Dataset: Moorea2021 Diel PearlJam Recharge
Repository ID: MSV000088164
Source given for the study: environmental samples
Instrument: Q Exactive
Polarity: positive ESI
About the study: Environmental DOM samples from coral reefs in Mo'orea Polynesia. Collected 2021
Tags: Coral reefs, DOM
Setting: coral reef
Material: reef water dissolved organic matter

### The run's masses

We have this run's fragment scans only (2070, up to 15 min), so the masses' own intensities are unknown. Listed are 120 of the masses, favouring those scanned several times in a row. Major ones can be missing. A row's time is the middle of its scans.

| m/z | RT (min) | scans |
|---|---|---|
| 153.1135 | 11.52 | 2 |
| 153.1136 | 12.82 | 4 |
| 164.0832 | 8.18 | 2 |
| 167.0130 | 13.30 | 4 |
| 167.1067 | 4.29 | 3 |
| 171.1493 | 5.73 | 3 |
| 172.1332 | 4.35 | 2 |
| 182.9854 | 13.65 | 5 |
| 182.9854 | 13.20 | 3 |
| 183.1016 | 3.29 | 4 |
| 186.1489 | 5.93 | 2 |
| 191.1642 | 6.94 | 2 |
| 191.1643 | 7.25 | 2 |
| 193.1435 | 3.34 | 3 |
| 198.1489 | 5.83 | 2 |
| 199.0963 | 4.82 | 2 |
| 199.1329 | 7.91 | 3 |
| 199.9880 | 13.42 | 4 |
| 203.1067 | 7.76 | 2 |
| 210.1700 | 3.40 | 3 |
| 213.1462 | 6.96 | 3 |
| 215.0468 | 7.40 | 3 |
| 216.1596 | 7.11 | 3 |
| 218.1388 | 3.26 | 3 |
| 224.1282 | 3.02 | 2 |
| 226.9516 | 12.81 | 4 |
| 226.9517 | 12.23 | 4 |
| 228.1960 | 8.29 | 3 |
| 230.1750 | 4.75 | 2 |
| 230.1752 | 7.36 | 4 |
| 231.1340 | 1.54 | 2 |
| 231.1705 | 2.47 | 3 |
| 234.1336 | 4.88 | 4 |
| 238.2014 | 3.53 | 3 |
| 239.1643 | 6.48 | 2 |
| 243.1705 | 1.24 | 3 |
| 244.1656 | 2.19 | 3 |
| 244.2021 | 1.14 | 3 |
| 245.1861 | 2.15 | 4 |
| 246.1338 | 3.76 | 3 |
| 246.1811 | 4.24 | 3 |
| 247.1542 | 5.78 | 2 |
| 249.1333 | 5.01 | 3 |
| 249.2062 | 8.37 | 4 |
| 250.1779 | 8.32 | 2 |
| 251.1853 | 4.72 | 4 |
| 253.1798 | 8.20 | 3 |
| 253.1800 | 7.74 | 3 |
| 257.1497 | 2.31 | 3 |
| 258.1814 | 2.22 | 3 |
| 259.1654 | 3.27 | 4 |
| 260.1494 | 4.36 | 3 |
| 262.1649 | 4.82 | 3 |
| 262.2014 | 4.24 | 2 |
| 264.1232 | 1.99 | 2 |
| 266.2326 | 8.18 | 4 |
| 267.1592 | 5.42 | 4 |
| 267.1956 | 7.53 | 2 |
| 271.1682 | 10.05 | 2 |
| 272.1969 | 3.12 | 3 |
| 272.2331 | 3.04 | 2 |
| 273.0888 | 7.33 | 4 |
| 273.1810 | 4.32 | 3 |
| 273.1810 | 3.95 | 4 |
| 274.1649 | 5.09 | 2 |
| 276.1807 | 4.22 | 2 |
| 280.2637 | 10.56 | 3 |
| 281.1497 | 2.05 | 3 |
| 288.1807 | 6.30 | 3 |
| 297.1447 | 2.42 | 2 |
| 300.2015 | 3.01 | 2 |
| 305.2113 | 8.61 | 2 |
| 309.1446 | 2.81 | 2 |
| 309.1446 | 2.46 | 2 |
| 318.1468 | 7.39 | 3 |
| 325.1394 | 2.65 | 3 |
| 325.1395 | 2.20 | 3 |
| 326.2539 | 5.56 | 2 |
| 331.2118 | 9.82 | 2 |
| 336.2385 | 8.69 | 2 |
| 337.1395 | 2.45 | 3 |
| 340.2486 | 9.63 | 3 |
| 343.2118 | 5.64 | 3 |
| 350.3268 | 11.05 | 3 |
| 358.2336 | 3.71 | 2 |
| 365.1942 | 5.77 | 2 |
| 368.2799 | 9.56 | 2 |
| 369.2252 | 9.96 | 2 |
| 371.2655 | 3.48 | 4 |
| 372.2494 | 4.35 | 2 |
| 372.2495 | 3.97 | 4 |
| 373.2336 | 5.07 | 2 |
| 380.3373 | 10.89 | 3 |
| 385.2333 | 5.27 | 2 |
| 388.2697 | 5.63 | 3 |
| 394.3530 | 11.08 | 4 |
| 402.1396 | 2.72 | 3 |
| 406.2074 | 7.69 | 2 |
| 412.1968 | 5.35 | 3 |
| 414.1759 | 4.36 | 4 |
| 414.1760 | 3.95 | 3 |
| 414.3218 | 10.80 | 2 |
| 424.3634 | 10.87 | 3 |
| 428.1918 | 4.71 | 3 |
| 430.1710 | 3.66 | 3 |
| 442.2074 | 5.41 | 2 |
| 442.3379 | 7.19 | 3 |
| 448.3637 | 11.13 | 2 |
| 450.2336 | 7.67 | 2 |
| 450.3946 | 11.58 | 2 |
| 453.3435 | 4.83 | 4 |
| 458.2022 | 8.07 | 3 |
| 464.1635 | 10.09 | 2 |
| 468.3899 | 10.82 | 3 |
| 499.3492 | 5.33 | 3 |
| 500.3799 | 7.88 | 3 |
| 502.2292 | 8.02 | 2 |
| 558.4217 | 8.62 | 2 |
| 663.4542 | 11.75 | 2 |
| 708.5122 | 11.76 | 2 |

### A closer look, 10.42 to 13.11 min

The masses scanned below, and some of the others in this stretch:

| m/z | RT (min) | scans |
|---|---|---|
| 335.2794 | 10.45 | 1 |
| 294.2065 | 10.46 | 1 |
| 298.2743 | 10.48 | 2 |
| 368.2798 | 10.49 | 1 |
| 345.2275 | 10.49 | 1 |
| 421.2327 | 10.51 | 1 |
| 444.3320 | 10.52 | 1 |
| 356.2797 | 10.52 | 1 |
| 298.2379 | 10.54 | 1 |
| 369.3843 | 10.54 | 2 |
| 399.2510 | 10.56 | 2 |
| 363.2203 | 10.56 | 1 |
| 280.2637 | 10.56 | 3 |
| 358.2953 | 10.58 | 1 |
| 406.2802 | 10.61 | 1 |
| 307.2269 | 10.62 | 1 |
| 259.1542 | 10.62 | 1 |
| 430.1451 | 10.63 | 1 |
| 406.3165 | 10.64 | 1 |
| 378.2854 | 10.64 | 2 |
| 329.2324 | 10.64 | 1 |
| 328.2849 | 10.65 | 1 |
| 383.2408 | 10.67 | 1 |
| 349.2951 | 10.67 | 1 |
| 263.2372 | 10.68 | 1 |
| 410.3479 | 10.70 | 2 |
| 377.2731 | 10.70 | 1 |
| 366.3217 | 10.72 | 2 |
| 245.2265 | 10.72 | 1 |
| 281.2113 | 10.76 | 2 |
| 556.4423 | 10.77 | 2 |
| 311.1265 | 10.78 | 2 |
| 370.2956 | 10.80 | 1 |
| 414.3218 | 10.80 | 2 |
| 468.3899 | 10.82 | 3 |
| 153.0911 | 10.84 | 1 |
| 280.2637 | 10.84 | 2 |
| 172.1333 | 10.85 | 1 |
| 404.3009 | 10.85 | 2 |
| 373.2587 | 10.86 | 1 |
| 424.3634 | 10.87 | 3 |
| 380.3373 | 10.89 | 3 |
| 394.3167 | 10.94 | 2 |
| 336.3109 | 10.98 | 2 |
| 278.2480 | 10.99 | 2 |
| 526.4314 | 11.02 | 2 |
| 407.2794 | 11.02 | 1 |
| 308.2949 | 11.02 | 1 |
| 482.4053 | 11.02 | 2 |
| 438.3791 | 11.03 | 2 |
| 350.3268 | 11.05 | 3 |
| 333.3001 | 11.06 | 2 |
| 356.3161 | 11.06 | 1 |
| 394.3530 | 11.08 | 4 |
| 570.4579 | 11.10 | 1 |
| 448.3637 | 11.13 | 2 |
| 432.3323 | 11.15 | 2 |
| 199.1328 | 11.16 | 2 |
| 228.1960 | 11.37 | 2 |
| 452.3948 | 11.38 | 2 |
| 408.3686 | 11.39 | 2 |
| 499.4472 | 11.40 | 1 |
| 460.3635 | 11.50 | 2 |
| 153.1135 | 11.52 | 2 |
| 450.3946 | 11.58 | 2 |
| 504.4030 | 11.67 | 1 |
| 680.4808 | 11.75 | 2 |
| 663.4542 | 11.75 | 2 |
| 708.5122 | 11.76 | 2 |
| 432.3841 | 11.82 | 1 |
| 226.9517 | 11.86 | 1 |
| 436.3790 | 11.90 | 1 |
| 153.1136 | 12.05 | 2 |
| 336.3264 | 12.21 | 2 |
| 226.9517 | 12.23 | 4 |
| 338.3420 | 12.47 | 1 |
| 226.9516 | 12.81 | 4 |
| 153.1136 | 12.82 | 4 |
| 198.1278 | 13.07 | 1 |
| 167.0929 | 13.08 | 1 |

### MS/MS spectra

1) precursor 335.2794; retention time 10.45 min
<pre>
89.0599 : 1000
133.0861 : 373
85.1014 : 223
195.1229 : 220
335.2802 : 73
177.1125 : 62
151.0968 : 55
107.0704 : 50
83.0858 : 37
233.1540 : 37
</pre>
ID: C18H39O5+; most likely C18H38O5 as [M+H]+. No structure assigned. Confidence 0.99. Class: Organooxygen compounds.
Peak formulas, by exact mass:
  335.2802 precursor
  195.1229 C8H19O5+
  151.0968 C6H15O4+
  107.0704 C4H11O3+
  85.1014 C6H13+

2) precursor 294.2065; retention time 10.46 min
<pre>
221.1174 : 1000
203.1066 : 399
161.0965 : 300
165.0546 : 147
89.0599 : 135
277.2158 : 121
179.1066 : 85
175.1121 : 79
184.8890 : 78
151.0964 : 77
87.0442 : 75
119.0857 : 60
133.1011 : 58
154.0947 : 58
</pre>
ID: Best ion formula, uncertain: C17H28NO3+. Another ion of the same compound would help confirm this. Confidence 0.61.
Peak formulas, by exact mass:
  221.1174 C13H17O3+ (loss of C4H11N)
  179.1066 C11H15O2+
  175.1121 C12H15O+
  165.0546 C9H9O3+
  161.0965 C11H13O+
  133.1011 C10H13+
  119.0857 C9H11+
  87.0442 C4H7O2+

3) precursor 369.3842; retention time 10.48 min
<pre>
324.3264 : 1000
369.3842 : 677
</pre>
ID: Likely Stearamidopropyl dimethylamine, CCCCCCCCCCCCCCCCCC(=O)NCCCN(C)C or a close isomer (C23H48N2O, [M+H]+). Confidence 0.81.
Peak formulas, by exact mass:
  369.3842 precursor
  324.3264 C21H42NO+ (loss of C2H7N)

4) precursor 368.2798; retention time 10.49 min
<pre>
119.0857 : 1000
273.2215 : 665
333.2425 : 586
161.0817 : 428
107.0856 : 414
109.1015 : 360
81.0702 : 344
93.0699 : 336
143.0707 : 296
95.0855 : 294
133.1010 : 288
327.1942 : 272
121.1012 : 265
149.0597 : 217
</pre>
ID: Ion formula C21H38NO4+; adduct and structure open. Confidence 1.00. Class: Prenol lipids.
Peak formulas, by exact mass:
  333.2425 C21H33O3+ (loss of H2O + NH3)
  273.2215 C19H29O+
  161.0817 C7H13O4+
  149.0597 C9H9O2+
  143.0707 C7H11O3+
  133.1010 C10H13+
  121.1012 C9H13+
  119.0857 C9H11+
  109.1015 C8H13+
  107.0856 C8H11+
  95.0855 C7H11+
  93.0699 C7H9+
  81.0702 C6H9+

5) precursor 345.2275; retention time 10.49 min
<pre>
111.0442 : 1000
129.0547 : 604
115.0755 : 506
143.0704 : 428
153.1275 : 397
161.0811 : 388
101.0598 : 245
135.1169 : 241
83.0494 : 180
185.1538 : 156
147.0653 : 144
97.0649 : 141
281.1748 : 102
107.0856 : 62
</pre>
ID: C18H33O6+; most likely C18H32O6 as [M+H]+. No structure assigned. Confidence 1.00. Class: Fatty Acyls.
Peak formulas, by exact mass:
  281.1748 C16H25O4+
  185.1538 C11H21O2+
  161.0811 C7H13O4+
  153.1275 C10H17O+
  147.0653 C6H11O4+
  143.0704 C7H11O3+
  135.1169 C10H15+
  129.0547 C6H9O3+
  115.0755 C6H11O2+
  111.0442 C6H7O2+
  107.0856 C8H11+
  101.0598 C5H9O2+
  97.0649 C6H9O+
  83.0494 C5H7O+

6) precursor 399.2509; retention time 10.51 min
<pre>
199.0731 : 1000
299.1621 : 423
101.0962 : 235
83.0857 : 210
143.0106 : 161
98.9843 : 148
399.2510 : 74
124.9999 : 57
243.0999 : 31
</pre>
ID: C18H39O7P, seen as [M+H]+. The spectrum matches Tri(butoxyethyl)phosphate, CCCCOCCOP(=O)(OCCOCCCC)OCCOCCCC (MSI level 2).
Peak formulas, by exact mass:
  399.2510 precursor
  299.1621 C12H28O6P+ (piece *OP(=O)(OCCOCCCC)OCCOCCCC)
  243.0999 C8H20O6P+
  199.0731 C6H16O5P+
  143.0106 C2H8O5P+
  124.9999 C2H6O4P+
  101.0962 C6H13O+ (piece *CCOCCCC)
  98.9843 H4O4P+
  83.0857 C6H11+

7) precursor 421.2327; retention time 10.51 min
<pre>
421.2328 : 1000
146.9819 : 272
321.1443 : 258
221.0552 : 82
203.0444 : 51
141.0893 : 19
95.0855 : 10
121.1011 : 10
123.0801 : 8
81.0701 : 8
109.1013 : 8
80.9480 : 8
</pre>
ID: Appears at about the same time as scan 6, and together they fit one molecule, C18H39O7P, as [M+H]+ there and [M+Na]+ here. That would make the ion C18H39NaO7P+.
Chance of each structure for C18H39O7P [M+Na]+:
  Tri(butoxyethyl)phosphate, CCCCOCCOP(=O)(OCCOCCCC)OCCOCCCC, p=0.17
  none of these, p=0.83
Peak formulas, by exact mass:
  421.2328 precursor
  321.1443 C12H27NaO6P+
  221.0552 C6H15NaO5P+
  203.0444 C6H13NaO4P+
  146.9819 C2H5NaO4P+
  141.0893 C6H14NaO2+

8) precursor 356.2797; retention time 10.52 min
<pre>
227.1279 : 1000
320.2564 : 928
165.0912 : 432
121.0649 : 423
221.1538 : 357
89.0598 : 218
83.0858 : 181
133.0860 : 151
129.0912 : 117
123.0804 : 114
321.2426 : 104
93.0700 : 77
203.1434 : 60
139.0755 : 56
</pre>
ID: C20H38NO4+; most likely C20H34O4 as [M+NH4]+. No structure assigned. Confidence 0.93. Class: Benzene and substituted derivatives.
Chance of each structure for C20H34O4 [M+NH4]+:
  CC(C)(C)CC(C)(C)c1ccc(OCCOCCOCCO)cc1, p=0.49
  none of these, p=0.51
Peak formulas, by exact mass:
  321.2426 C20H33O3+ (loss of H2O + NH3)
  227.1279 C12H19O4+
  165.0912 C10H13O2+
  139.0755 C8H11O2+
  129.0912 C7H13O2+
  123.0804 C8H11O+
  121.0649 C8H9O+
  93.0700 C7H9+
  83.0858 C6H11+

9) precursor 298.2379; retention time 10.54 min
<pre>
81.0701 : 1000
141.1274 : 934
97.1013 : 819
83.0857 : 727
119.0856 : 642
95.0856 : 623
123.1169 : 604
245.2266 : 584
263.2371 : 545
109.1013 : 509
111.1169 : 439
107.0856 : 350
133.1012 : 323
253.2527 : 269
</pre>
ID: Ion formula C17H32NO3+; adduct and structure open. Confidence 0.99.
Peak formulas, by exact mass:
  141.1274 C9H17O+
  133.1012 C10H13+
  123.1169 C9H15+
  119.0856 C9H11+
  111.1169 C8H15+
  109.1013 C8H13+
  107.0856 C8H11+
  97.1013 C7H13+
  95.0856 C7H11+
  83.0857 C6H11+
  81.0701 C6H9+

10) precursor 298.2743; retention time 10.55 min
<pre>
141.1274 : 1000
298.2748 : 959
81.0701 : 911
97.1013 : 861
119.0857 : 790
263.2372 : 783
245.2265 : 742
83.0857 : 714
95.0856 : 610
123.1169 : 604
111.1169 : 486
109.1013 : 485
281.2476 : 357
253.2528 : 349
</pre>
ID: Ion formula C18H36NO2+; adduct and structure open. Confidence 1.00.
Peak formulas, by exact mass:
  298.2748 precursor
  281.2476 C18H33O2+ (loss of NH3)
  263.2372 C18H31O+ (loss of H2O + NH3)
  253.2528 C17H33O+ (loss of CH3NO)
  245.2265 C18H29+ (loss of 2 H2O + NH3)
  141.1274 C9H17O+
  123.1169 C9H15+
  119.0857 C9H11+
  111.1169 C8H15+
  109.1013 C8H13+
  97.1013 C7H13+
  95.0856 C7H11+
  83.0857 C6H11+
  81.0701 C6H9+

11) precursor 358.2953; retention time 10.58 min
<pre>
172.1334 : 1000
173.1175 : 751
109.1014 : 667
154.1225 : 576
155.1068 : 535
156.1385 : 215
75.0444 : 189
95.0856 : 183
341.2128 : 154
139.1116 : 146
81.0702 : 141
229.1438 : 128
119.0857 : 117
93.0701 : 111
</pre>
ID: Ion formula C20H40NO4+; adduct and structure open. Confidence 0.93.
Peak formulas, by exact mass:
  229.1438 C12H21O4+
  173.1175 C9H17O3+
  172.1334 C9H18NO2+
  156.1385 C9H18NO+
  155.1068 C9H15O2+
  154.1225 C9H16NO+
  139.1116 C9H15O+
  119.0857 C9H11+
  109.1014 C8H13+
  95.0856 C7H11+
  93.0701 C7H9+
  81.0702 C6H9+
  75.0444 C3H7O2+

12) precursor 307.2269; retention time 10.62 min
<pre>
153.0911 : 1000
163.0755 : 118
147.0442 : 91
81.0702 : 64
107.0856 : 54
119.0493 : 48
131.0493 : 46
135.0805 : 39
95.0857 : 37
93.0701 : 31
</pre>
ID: Ion formula C19H31O3+; adduct and structure open. Confidence 1.00.
Peak formulas, by exact mass:
  163.0755 C10H11O2+
  153.0911 C9H13O2+
  147.0442 C9H7O2+
  131.0493 C9H7O+
  119.0493 C8H7O+
  107.0856 C8H11+
  81.0702 C6H9+

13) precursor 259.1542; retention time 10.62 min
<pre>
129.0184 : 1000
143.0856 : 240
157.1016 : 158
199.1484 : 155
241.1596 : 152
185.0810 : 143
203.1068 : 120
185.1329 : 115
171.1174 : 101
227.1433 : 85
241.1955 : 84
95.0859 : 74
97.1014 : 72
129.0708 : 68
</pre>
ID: C13H23O5+; most likely C13H22O5 as [M+H]+. No structure assigned. Confidence 0.89.
Chance of each structure for C13H22O5 [M+H]+:
  dibutyl 2-acetylpropanedioate, CCCCOC(=O)C(C(C)=O)C(=O)OCCCC, p=0.12
  dibutyl 3-oxopentanedioate, CCCCOC(=O)CC(=O)CC(=O)OCCCC, p=0.04
  none of these, p=0.84
Peak formulas, by exact mass:
  185.0810 C9H13O4+ (loss of C4H10O)
  157.1016 C12H13+
  143.0856 C11H11+
  129.0708 C10H9+
  129.0184 C5H5O4+
  97.1014 C7H13+
  95.0859 C7H11+

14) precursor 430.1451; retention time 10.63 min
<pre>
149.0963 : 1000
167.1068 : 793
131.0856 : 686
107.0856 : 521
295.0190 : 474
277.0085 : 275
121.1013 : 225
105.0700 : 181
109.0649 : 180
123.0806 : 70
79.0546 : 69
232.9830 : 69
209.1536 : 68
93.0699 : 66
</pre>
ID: By mass alone: 167.1068 C10H15O2+, 149.0963 C10H13O+, 131.0856 C10H11+, 123.0806 C8H11O+, 121.1013 C9H13+, 109.0649 C7H9O+, 107.0856 C8H11+, 105.0700 C8H9+, 93.0699 C7H9+, 79.0546 C6H7+. Formula candidates: C26H21FNO4+ 0.25.

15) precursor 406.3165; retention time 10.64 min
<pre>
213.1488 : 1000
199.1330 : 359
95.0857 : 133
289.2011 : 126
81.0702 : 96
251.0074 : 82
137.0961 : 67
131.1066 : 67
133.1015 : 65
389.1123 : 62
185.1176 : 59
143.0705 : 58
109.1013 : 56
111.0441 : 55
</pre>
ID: Ion formula C21H44NO6+; adduct and structure open. Confidence 0.96.
Peak formulas, by exact mass:
  289.2011 C15H29O5+
  213.1488 C12H21O3+
  199.1330 C11H19O3+
  185.1176 C10H17O3+
  143.0705 C7H11O3+
  137.0961 C9H13O+
  133.1015 C10H13+
  131.1066 C7H15O2+
  111.0441 C6H7O2+
  109.1013 C8H13+
  95.0857 C7H11+
  81.0702 C6H9+

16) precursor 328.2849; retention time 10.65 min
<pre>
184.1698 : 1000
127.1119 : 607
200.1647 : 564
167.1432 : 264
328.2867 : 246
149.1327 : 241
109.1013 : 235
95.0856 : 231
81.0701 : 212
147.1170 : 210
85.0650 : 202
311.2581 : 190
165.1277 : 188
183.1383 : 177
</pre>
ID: Ion formula C19H38NO3+; adduct and structure open. Confidence 1.00.
Peak formulas, by exact mass:
  328.2867 precursor
  311.2581 C19H35O3+ (loss of NH3)
  200.1647 C11H22NO2+
  184.1698 C11H22NO+
  183.1383 C11H19O2+
  167.1432 C11H19O+
  165.1277 C11H17O+
  149.1327 C11H17+
  147.1170 C11H15+
  127.1119 C8H15O+
  109.1013 C8H13+
  95.0856 C7H11+
  85.0650 C5H9O+
  81.0701 C6H9+

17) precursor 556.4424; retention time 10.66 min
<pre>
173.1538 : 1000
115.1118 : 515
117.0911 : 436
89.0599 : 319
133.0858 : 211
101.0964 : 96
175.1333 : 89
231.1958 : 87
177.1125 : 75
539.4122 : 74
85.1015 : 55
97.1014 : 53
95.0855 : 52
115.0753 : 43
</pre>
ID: C28H62NO9+; most likely C28H58O9 as [M+NH4]+. No structure assigned. Confidence 0.99. Class: Organooxygen compounds.
Peak formulas, by exact mass:
  231.1958 C13H27O3+
  177.1125 C8H17O4+
  175.1333 C9H19O3+
  173.1538 C10H21O2+
  133.0858 C6H13O3+
  117.0911 C6H13O2+
  115.1118 C7H15O+
  115.0753 C6H11O2+
  101.0964 C6H13O+
  97.1014 C7H13+
  95.0855 C7H11+
  89.0599 C4H9O2+
  85.1015 C6H13+

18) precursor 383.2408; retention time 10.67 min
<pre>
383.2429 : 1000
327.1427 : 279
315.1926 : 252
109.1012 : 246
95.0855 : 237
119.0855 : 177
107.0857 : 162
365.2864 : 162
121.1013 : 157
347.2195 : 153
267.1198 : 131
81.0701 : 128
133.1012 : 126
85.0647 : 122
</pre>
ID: C19H36NaO6+; most likely C19H36O6 as [M+Na]+. No structure assigned. Another ion of the same compound would help confirm this. Confidence 0.83.
Peak formulas, by exact mass:
  383.2429 precursor
  267.1198 C12H20NaO5+
  133.1012 C10H13+
  121.1013 C9H13+
  119.0855 C9H11+
  109.1012 C8H13+
  107.0857 C8H11+
  95.0855 C7H11+
  85.0647 C5H9O+
  81.0701 C6H9+

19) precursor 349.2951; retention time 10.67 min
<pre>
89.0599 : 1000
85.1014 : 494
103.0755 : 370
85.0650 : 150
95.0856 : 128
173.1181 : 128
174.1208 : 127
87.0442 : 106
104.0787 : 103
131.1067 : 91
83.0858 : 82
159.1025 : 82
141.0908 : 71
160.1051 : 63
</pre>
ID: C19H41O5+; most likely C19H40O5 as [M+H]+. No structure assigned. Confidence 0.99.
Peak formulas, by exact mass:
  173.1181 C9H17O3+
  159.1025 C8H15O3+
  141.0908 C8H13O2+
  131.1067 C7H15O2+
  103.0755 C5H11O2+
  95.0856 C7H11+
  87.0442 C4H7O2+
  85.1014 C6H13+
  85.0650 C5H9O+
  83.0858 C6H11+

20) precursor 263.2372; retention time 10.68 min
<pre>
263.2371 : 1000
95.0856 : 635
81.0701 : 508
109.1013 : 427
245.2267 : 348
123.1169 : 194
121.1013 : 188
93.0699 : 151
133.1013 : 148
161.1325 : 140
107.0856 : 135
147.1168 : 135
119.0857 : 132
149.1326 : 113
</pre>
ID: Ion formula C18H31O+; adduct and structure open. Confidence 1.00. Class: Fatty Acyls.
Peak formulas, by exact mass:
  263.2371 precursor
  245.2267 C18H29+ (loss of H2O)
  161.1325 C12H17+
  149.1326 C11H17+
  147.1168 C11H15+
  133.1013 C10H13+
  123.1169 C9H15+
  121.1013 C9H13+
  119.0857 C9H11+
  109.1013 C8H13+
  107.0856 C8H11+
  95.0856 C7H11+
  93.0699 C7H9+
  81.0701 C6H9+

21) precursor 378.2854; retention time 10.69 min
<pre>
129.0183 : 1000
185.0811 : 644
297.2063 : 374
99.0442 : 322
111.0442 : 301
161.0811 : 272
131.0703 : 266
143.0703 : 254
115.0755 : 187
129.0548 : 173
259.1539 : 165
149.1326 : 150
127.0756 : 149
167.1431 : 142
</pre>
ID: Comes out with scan 18, and the two masses fit one molecule, C19H36O6, as [M+Na]+ there and [M+NH4]+ here. So this ion is probably C19H40NO6+.
Peak formulas, by exact mass:
  297.2063 C17H29O4+
  185.0811 C9H13O4+
  167.1431 C11H19O+
  161.0811 C7H13O4+
  149.1326 C11H17+
  143.0703 C7H11O3+
  131.0703 C6H11O3+
  129.0548 C6H9O3+
  129.0183 C5H5O4+
  127.0756 C7H11O2+
  115.0755 C6H11O2+
  111.0442 C6H7O2+
  99.0442 C5H7O2+

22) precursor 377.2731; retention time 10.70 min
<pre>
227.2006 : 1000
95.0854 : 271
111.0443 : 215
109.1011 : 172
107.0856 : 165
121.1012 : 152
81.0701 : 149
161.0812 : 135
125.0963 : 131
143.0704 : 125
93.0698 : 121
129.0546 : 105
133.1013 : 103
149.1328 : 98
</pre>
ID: Best ion formula, uncertain: C19H38NO6+. What was isolated is the M+1 isotope of that ion. Confidence 0.70.

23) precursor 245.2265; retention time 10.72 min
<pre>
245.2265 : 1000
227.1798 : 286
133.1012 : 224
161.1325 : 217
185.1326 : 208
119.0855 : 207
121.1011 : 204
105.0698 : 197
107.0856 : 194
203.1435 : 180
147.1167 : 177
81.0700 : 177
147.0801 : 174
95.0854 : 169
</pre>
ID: Best ion formula, uncertain: C18H29+. Confidence 0.81.
Peak formulas, by exact mass:
  245.2265 precursor
  161.1325 C12H17+ (loss of C6H12)
  147.1167 C11H15+ (loss of C7H14)
  133.1012 C10H13+
  121.1011 C9H13+
  119.0855 C9H11+
  107.0856 C8H11+
  105.0698 C8H9+
  95.0854 C7H11+
  81.0700 C6H9+

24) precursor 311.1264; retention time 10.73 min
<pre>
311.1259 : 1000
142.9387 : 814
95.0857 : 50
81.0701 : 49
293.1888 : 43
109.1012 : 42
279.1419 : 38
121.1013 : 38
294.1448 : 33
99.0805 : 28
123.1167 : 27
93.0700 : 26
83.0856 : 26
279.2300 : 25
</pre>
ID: By mass alone: 109.1012 C8H13+, 95.0857 C7H11+, 81.0701 C6H9+.

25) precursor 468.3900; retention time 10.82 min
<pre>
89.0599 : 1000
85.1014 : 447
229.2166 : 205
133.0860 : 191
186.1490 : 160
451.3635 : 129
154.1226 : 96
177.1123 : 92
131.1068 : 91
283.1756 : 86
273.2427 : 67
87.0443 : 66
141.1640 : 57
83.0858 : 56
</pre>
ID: C24H54NO7+; most likely C24H50O7 as [M+NH4]+. No structure assigned. Confidence 0.97. Class: Organooxygen compounds.
Peak formulas, by exact mass:
  451.3635 C24H51O7+ (loss of NH3)
  283.1756 C12H27O7+
  229.2166 C14H29O2+
  186.1490 C10H20NO2+
  154.1226 C9H16NO+
  141.1640 C10H21+
  131.1068 C7H15O2+
  87.0443 C4H7O2+
  85.1014 C6H13+
  83.0858 C6H11+

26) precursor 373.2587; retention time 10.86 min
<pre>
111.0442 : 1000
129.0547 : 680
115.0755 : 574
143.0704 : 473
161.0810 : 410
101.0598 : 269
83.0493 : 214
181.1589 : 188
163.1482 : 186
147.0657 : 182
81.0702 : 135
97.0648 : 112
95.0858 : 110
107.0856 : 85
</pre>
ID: C20H37O6+; most likely C20H36O6 as [M+H]+. No structure assigned. Confidence 1.00. Class: Fatty Acyls.
Peak formulas, by exact mass:
  181.1589 C12H21O+
  163.1482 C12H19+
  161.0810 C7H13O4+
  147.0657 C6H11O4+
  143.0704 C7H11O3+
  129.0547 C6H9O3+
  115.0755 C6H11O2+
  111.0442 C6H7O2+
  107.0856 C8H11+
  101.0598 C5H9O2+
  97.0648 C6H9O+
  95.0858 C7H11+
  83.0493 C5H7O+
  81.0702 C6H9+

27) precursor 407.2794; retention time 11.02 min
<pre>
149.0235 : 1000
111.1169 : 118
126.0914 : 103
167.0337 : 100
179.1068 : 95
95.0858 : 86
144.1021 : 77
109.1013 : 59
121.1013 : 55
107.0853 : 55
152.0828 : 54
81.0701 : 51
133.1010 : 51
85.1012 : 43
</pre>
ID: C24H39O5+; most likely C24H38O5 as [M+H]+. No structure assigned. Confidence 0.89.
Peak formulas, by exact mass:
  179.1068 C11H15O2+
  167.0337 C8H7O4+
  149.0235 C8H5O3+
  133.1010 C10H13+
  121.1013 C9H13+
  111.1169 C8H15+
  109.1013 C8H13+
  107.0853 C8H11+
  95.0858 C7H11+
  85.1012 C6H13+
  81.0701 C6H9+

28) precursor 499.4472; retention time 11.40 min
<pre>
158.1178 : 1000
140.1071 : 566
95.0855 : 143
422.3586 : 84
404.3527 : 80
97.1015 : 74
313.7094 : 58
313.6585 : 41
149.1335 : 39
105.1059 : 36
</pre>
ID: Probably CAR 22:1, C29H55NO4, as [M+NH4]+. Confidence 0.72.
Peak formulas, by exact mass:
  404.3527 C26H46NO2+
  158.1178 C8H16NO2+
  140.1071 C8H14NO+
  97.1015 C7H13+
  95.0855 C7H11+

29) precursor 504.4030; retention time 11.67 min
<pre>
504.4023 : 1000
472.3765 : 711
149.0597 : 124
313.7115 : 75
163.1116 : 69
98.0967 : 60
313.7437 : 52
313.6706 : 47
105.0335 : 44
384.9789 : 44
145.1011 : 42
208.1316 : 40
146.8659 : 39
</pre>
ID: Losses from the precursor: CH4O to 472.3765. By mass alone: 163.1116 C11H15O+, 145.1011 C11H13+, 98.0967 C6H12N+. Formula candidates: C29H55NNaO4+ 0.09.

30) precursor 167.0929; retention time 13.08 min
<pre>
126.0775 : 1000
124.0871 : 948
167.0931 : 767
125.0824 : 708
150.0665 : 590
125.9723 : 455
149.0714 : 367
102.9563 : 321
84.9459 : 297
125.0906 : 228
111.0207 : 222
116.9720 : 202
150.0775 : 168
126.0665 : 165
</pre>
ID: C7H11N4O+; most likely C7H10N4O as [M+H]+. No structure assigned.

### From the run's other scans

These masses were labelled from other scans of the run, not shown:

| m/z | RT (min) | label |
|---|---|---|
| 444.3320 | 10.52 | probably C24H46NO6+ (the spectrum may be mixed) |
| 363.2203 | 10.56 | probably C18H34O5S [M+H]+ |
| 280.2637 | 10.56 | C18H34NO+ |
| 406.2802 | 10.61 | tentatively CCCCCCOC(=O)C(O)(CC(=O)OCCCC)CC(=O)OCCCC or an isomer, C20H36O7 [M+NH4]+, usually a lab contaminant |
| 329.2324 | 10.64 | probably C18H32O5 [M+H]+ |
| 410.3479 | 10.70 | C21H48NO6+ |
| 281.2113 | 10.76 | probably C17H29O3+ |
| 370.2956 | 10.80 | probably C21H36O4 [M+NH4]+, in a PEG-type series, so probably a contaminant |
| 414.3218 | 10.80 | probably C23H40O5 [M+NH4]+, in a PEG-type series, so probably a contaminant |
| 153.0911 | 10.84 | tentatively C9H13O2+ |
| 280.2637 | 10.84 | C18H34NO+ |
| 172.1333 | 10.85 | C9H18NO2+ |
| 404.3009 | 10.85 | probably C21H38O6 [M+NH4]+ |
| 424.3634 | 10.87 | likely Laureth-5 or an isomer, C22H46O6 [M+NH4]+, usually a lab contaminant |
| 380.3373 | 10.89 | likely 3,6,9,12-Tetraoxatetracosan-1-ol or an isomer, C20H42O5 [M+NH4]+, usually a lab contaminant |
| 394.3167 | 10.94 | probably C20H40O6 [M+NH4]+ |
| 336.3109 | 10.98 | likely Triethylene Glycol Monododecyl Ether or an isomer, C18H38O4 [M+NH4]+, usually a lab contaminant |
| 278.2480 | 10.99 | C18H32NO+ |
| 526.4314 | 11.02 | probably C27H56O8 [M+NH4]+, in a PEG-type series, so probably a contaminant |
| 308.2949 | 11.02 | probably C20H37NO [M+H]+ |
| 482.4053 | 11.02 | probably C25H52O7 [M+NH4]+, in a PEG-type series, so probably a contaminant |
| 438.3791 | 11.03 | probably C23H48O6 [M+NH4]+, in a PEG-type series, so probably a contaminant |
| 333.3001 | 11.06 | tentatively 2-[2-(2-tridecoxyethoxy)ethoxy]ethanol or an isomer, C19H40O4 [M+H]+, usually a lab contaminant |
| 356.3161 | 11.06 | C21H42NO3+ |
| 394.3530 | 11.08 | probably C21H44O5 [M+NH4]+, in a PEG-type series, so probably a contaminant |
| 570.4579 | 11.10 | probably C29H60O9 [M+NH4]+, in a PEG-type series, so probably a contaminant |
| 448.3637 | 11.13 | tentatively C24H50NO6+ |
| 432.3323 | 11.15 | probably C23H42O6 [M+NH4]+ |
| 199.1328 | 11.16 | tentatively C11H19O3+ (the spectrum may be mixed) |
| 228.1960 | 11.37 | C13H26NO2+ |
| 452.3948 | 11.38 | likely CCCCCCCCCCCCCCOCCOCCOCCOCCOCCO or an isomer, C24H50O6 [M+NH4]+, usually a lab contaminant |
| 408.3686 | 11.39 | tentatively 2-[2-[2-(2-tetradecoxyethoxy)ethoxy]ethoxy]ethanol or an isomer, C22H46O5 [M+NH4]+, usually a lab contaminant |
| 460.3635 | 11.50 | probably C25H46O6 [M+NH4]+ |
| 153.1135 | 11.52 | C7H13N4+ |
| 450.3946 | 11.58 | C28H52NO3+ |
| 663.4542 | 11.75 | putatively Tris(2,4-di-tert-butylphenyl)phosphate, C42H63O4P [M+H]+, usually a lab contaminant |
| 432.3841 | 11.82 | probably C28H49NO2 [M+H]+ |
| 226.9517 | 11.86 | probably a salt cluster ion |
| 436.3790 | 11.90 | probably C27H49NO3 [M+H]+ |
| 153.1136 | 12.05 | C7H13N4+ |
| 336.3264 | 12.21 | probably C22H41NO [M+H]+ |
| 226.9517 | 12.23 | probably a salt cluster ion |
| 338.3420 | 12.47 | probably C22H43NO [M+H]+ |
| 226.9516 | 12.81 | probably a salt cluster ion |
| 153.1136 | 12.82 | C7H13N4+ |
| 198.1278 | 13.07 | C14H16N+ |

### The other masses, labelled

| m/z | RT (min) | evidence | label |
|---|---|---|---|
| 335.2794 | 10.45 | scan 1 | probably C18H38O5 [M+H]+ |
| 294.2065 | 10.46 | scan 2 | tentatively C17H28NO3+ |
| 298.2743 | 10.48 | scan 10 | C18H36NO2+ |
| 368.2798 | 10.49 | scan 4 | C21H38NO4+ |
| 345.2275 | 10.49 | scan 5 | probably C18H32O6 [M+H]+ |
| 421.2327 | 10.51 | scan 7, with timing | probably [M+Na]+ of the molecule that gives 399.2510 (putatively Tri(butoxyethyl)phosphate), usually a lab contaminant |
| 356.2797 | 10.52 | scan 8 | probably C20H34O4 [M+NH4]+ |
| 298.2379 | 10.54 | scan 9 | C17H32NO3+ |
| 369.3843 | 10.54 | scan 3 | likely Stearamidopropyl dimethylamine or an isomer, C23H48N2O [M+H]+, usually a lab contaminant |
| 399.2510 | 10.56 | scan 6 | putatively Tri(butoxyethyl)phosphate, C18H39O7P [M+H]+, usually a lab contaminant |
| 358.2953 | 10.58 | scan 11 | C20H40NO4+ |
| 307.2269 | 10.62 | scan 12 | C19H31O3+ |
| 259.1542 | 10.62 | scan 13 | probably C13H22O5 [M+H]+ |
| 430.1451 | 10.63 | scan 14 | unassigned |
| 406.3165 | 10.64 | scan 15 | C21H44NO6+ |
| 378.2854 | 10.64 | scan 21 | probably C19H36O6 [M+NH4]+ |
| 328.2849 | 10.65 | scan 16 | C19H38NO3+ |
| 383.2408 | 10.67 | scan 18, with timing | probably [M+Na]+ of the molecule that gives 378.2854 (C19H36O6) |
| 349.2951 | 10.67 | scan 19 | probably C19H40O5 [M+H]+ |
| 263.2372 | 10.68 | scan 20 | C18H31O+ |
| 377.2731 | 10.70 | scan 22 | perhaps an isotope peak of C19H38NO6+ |
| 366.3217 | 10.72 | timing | probably [M+NH4]+ of the molecule that gives 349.2951 (C19H40O5) |
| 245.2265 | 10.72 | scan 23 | tentatively C18H29+ |
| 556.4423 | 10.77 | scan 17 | probably C28H58O9 [M+NH4]+, in a PEG-type series, so probably a contaminant |
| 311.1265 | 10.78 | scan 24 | unassigned |
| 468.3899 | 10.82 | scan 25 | probably C24H50O7 [M+NH4]+, in a PEG-type series, so probably a contaminant |
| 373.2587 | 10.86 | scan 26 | probably C20H36O6 [M+H]+ |
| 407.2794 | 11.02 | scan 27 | probably C24H38O5 [M+H]+ |
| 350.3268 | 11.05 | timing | probably [M+NH4]+ of the molecule that gives 333.3001 (tentatively 2-[2-(2-tridecoxyethoxy)ethoxy]ethanol or an isomer), usually a lab contaminant |
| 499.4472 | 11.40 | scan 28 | likely CAR 22:1, C29H55NO4 [M+NH4]+ |
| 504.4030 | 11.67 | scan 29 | unassigned |
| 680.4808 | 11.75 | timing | probably [M+NH4]+ of the molecule that gives 663.4542 (putatively Tris(2,4-di-tert-butylphenyl)phosphate), usually a lab contaminant |
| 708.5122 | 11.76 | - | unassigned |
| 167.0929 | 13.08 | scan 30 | probably C7H10N4O [M+H]+ |

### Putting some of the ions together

- At 10.56 min, 2 masses probably come from one molecule, putatively Tri(butoxyethyl)phosphate (C18H39O7P), usually a lab contaminant: 399.2510 [M+H]+ and 421.2327 [M+Na]+.
- At 10.64 min, 2 masses probably come from one molecule, C19H36O6: 378.2854 [M+NH4]+ and 383.2408 [M+Na]+.
- At 10.67 min, 2 masses probably come from one molecule, C19H40O5: 349.2951 [M+H]+ and 366.3217 [M+NH4]+.
- At 11.06 min, 2 masses probably come from one molecule, tentatively 2-[2-(2-tridecoxyethoxy)ethoxy]ethanol or an isomer (C19H40O4), usually a lab contaminant: 333.3001 [M+H]+ and 350.3268 [M+NH4]+.
- At 11.75 min, 2 masses probably come from one molecule, putatively Tris(2,4-di-tert-butylphenyl)phosphate (C42H63O4P), usually a lab contaminant: 663.4542 [M+H]+ and 680.4808 [M+NH4]+.